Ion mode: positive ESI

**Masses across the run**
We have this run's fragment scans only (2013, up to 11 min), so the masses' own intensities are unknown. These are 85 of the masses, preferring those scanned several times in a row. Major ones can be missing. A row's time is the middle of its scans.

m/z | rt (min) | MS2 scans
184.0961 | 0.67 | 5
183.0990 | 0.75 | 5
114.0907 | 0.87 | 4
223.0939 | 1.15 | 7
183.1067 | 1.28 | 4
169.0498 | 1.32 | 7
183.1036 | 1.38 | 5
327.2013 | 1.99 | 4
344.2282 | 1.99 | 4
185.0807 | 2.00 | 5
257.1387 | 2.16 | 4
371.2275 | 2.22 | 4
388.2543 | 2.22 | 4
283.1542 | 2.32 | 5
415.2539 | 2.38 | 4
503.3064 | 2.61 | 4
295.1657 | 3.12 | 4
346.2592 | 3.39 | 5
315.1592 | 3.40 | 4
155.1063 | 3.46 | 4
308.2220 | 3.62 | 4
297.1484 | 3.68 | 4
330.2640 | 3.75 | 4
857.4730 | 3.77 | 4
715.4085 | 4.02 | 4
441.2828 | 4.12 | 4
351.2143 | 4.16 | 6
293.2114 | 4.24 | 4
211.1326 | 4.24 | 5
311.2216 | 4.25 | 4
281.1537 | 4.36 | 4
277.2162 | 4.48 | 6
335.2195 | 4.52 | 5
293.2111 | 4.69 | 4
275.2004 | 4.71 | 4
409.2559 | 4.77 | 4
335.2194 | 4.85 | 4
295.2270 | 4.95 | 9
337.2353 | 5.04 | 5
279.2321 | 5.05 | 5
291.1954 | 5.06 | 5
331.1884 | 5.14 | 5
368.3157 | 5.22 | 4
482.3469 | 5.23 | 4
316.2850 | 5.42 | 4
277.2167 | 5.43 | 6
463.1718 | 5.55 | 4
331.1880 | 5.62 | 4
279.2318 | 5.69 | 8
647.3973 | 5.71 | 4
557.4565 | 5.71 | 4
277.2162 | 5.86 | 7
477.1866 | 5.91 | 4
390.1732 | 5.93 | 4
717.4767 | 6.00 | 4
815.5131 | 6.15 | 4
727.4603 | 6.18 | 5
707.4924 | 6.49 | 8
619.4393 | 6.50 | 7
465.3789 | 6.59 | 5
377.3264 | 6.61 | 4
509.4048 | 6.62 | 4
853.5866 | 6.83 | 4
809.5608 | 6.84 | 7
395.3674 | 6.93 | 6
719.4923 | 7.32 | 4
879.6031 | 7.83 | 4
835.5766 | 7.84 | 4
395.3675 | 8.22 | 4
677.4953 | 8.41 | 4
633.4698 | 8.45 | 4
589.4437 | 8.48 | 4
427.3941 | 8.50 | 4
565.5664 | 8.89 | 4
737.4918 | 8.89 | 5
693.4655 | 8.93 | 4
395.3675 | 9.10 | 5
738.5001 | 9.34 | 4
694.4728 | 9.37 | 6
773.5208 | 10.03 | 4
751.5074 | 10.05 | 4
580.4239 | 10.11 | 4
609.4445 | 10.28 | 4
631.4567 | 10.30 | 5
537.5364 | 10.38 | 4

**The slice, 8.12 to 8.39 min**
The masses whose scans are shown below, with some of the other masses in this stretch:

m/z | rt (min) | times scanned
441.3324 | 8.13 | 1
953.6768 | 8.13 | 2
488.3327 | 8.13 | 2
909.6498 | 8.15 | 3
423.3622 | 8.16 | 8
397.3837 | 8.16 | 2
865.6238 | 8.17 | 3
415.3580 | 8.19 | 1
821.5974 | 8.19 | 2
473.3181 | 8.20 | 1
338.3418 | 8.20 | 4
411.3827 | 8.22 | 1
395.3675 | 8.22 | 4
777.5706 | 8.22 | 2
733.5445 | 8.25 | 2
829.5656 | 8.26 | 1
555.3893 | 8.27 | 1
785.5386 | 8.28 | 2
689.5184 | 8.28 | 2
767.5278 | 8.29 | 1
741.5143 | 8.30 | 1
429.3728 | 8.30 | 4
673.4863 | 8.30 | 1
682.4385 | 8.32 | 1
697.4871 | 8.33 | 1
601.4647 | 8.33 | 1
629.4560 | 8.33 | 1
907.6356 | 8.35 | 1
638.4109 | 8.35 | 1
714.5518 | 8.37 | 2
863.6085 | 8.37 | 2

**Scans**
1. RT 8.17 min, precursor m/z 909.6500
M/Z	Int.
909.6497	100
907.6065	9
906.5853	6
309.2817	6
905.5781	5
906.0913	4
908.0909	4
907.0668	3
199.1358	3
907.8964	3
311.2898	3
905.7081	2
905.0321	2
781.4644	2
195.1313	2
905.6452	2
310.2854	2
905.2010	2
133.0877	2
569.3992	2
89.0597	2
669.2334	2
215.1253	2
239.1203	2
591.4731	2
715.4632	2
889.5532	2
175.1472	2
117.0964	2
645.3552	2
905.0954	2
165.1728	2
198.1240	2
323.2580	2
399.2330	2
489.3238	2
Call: Tentative composition C46H94NaO15+. Another ion of the same compound would help confirm this.

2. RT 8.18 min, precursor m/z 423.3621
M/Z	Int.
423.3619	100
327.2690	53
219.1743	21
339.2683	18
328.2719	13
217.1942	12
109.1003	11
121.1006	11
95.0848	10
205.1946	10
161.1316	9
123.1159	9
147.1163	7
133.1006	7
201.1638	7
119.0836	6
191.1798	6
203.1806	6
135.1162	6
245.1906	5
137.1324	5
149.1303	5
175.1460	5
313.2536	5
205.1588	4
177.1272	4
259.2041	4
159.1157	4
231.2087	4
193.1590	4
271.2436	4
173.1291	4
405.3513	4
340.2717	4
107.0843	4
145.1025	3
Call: Assigned product ions: 219.1743 C15H23O+, 217.1942 C16H25+, 109.1003 C8H13+. C30H47O+; most likely C30H46O as [M+H]+. No structure assigned.

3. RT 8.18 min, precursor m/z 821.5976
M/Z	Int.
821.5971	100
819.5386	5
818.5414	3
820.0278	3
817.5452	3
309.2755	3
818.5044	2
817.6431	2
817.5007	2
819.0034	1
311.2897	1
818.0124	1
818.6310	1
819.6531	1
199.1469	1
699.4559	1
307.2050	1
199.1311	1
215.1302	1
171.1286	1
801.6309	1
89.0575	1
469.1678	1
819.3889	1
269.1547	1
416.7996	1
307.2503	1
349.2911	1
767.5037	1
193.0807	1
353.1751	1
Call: Tentative composition C42H86NaO13+. Another ion of the same compound would help confirm this.

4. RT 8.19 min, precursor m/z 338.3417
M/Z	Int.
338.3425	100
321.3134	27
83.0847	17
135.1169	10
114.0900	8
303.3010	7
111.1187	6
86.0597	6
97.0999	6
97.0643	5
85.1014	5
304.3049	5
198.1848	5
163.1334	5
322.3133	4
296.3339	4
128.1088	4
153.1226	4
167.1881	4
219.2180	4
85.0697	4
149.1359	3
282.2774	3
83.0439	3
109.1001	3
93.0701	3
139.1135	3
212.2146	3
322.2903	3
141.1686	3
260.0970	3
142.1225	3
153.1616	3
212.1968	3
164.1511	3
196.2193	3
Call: Precursor loses NH3 to 321.3134, C4H8 to 282.2774. By mass alone: 135.1169 C10H15+, 97.0643 C6H9O+, 86.0597 C4H8NO+, 85.1014 C6H13+, 83.0847 C6H11+. Ranked ion formulas (unconfirmed): C22H44NO+ 0.86. If right, neutral C22H43NO, [M+H]+.

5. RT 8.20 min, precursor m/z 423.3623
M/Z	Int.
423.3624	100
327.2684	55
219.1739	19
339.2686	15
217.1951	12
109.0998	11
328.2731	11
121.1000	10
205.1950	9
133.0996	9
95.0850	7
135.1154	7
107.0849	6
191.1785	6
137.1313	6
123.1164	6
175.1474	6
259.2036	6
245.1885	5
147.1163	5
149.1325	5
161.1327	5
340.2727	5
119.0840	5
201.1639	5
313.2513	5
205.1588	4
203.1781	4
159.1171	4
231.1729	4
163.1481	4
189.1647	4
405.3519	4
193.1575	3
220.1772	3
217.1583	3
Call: C30H47O+; most likely C30H46O as [M+H]+. No structure assigned.

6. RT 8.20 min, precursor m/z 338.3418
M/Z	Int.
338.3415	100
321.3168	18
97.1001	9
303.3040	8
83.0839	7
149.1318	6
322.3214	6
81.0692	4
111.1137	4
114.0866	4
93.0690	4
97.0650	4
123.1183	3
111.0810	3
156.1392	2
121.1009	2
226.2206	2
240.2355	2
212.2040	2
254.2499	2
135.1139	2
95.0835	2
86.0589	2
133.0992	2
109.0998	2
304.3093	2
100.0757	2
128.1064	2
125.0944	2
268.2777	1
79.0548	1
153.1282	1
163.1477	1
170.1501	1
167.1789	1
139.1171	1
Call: Precursor loses H2O + NH3 to 303.3040. The ion is C22H44NO+. This scan alone may not settle the call.

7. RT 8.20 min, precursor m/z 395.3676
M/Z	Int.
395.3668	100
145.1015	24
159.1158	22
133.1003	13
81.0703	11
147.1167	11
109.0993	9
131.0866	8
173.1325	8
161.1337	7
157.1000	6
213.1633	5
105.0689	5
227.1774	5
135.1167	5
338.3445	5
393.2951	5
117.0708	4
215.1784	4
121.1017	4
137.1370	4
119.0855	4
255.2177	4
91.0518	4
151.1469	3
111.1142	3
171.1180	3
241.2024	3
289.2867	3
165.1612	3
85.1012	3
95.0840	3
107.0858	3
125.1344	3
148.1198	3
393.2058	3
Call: Fragments: 159.1158 C12H15+, 145.1015 C11H13+, 133.1003 C10H13+. Tentative composition C29H47+. Likely class: Steroids and steroid derivatives.
Candidates, with the chance of each: Ikshusterol, CCC(CCC(C)C1CCC2C3C(O)C=C4CC(O)CCC4(C)C3CCC12C)C(C)C as [M+H-2H2O]+, p=0.19 | Stigmast-4-ene-3,6-diol, CCC(CCC(C)C1CCC2C3CC(O)C4=CC(O)CCC4(C)C3CCC12C)C(C)C as [M+H-2H2O]+, p=0.04 | CCC(CCC(C)C1CCC2C3C=CC4=CC=CCC4(C)C3CCC12C)C(C)C as [M+H]+, p=0.04 | something else, p=0.73

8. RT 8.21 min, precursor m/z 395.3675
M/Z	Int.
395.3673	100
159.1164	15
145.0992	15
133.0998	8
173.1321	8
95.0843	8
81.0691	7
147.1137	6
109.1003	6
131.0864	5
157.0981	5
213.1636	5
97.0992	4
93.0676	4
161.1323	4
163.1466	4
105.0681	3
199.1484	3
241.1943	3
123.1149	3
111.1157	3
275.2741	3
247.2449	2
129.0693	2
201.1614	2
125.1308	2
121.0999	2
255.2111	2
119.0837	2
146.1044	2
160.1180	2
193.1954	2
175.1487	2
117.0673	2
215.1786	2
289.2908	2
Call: The ion is C29H47+. This scan alone may not settle the call.

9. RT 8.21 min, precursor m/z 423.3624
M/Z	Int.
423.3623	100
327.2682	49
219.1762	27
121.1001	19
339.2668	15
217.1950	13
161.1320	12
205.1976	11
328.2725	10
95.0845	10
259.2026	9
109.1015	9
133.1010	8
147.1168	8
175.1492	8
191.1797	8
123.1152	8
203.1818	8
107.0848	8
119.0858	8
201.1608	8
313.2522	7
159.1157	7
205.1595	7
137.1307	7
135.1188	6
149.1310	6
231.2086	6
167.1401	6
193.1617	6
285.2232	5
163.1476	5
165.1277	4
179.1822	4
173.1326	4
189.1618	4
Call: C30H47O+; most likely C30H46O as [M+H]+. No structure assigned.

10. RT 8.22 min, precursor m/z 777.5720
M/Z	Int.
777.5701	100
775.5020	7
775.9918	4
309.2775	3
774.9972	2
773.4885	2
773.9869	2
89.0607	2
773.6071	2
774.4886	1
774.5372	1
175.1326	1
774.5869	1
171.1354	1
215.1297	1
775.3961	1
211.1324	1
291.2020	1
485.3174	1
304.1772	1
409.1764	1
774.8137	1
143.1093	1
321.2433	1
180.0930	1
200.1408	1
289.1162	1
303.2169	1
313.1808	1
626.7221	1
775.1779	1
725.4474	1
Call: Tentative composition C40H82NaO12+. Another ion of the same compound would help confirm this.

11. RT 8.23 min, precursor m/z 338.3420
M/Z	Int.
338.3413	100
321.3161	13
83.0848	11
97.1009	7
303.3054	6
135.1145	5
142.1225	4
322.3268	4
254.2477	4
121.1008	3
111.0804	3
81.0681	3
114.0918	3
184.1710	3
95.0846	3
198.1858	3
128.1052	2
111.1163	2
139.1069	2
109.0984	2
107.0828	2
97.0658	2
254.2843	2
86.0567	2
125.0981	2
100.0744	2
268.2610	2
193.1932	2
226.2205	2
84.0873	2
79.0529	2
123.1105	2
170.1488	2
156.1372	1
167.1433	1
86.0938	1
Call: The ion is C22H44NO+. This scan alone may not settle the call.

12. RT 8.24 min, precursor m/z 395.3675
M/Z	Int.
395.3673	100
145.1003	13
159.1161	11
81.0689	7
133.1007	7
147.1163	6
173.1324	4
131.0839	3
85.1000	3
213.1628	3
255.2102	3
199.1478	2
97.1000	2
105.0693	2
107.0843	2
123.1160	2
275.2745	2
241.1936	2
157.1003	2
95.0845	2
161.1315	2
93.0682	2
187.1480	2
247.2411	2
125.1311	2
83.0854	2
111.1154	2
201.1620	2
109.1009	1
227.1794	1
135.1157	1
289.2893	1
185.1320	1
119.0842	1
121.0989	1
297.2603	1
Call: Fragments: 159.1161 C12H15+, 145.1003 C11H13+, 133.1007 C10H13+, 81.0689 C6H9+. Tentative composition C29H47+. Likely class: Steroids and steroid derivatives.
Candidates, with the chance of each: Ikshusterol, CCC(CCC(C)C1CCC2C3C(O)C=C4CC(O)CCC4(C)C3CCC12C)C(C)C as [M+H-2H2O]+, p=0.19 | Stigmast-4-ene-3,6-diol, CCC(CCC(C)C1CCC2C3CC(O)C4=CC(O)CCC4(C)C3CCC12C)C(C)C as [M+H-2H2O]+, p=0.04 | CCC(CCC(C)C1CCC2C3C=CC4=CC=CCC4(C)C3CCC12C)C(C)C as [M+H]+, p=0.04 | something else, p=0.73

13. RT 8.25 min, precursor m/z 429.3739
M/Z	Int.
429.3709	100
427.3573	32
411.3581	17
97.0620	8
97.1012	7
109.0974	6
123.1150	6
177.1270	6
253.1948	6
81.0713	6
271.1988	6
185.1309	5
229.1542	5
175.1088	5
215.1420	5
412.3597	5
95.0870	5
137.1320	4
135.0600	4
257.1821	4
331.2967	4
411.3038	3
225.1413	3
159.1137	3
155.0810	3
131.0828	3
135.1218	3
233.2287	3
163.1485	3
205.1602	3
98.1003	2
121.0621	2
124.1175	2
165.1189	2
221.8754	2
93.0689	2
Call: The ion is C29H49O2+. This scan alone may not settle the call.

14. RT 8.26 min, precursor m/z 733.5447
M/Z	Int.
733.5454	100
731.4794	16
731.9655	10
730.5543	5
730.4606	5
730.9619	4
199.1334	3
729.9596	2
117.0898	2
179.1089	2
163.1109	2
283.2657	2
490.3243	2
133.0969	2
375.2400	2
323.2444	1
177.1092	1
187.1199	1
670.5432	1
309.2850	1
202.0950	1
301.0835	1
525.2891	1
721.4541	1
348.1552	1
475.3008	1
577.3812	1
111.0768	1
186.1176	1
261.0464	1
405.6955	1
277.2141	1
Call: By mass alone: 163.1109 C11H15O+, 133.0969 C5H13N2O2+.

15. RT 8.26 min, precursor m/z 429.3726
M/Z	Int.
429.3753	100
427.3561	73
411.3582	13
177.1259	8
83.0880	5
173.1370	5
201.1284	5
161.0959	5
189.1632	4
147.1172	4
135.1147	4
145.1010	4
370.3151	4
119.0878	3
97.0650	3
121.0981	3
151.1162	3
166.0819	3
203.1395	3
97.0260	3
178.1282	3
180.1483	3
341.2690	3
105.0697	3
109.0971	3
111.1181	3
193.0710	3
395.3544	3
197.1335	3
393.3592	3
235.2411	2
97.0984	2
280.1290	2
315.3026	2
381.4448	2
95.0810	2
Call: Ranked ion formulas (unconfirmed): C29H49O2+ 0.93. Under C29H49O2+: assigned product ions: 177.1259 C12H17O+, 161.0959 C11H13O+.

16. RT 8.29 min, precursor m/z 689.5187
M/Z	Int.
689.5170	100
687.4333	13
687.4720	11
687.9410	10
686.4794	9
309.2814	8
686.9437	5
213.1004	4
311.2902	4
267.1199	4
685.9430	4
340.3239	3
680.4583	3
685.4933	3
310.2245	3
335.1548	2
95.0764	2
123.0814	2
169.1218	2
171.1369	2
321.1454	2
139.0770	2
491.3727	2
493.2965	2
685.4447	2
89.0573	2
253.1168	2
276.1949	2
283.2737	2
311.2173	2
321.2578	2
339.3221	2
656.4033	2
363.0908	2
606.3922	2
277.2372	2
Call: Tentative composition C36H74NaO10+. Another ion of the same compound would help confirm this.

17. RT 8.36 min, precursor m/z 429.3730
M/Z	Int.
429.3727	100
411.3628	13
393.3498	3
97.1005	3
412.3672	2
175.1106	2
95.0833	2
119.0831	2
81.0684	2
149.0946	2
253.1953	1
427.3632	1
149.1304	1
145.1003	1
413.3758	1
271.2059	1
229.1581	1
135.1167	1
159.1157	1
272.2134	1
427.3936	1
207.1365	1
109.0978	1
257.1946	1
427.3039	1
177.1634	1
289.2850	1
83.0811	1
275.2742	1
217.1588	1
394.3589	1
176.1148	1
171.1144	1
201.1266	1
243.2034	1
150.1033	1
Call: Precursor loses 2 H2O to 393.3498. Assigned product ions: 393.3498 C29H45+, 175.1106 C12H15O+, 97.1005 C7H13+. Tentative composition C29H49O2+.

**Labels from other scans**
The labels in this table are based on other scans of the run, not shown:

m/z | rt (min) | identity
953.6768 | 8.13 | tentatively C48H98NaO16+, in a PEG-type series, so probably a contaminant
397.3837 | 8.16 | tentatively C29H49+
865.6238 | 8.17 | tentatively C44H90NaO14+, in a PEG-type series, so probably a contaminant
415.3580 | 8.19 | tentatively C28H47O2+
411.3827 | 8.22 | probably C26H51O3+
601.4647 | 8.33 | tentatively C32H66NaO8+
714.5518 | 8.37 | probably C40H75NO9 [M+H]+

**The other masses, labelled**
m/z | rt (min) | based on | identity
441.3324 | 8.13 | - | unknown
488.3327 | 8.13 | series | likely an ethoxylated polymer, in a series 44.026 Da apart in neutral mass
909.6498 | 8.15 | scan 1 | tentatively C46H94NaO15+, in a PEG-type series, so probably a contaminant
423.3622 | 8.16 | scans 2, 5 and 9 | probably C30H46O [M+H]+
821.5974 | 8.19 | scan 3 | tentatively C42H86NaO13+, in a PEG-type series, so probably a contaminant
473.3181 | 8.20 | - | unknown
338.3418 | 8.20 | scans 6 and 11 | probably C22H44NO+
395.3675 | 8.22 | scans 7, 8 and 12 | tentatively C29H47+
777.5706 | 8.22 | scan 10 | tentatively C40H82NaO12+, in a PEG-type series, so probably a contaminant
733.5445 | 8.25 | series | likely an ethoxylated polymer, in a series 44.026 Da apart in neutral mass
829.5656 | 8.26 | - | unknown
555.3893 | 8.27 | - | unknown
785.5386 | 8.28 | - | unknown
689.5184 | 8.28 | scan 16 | tentatively C36H74NaO10+, in a PEG-type series, so probably a contaminant
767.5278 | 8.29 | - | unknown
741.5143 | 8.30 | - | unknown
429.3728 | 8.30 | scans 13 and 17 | probably C29H49O2+
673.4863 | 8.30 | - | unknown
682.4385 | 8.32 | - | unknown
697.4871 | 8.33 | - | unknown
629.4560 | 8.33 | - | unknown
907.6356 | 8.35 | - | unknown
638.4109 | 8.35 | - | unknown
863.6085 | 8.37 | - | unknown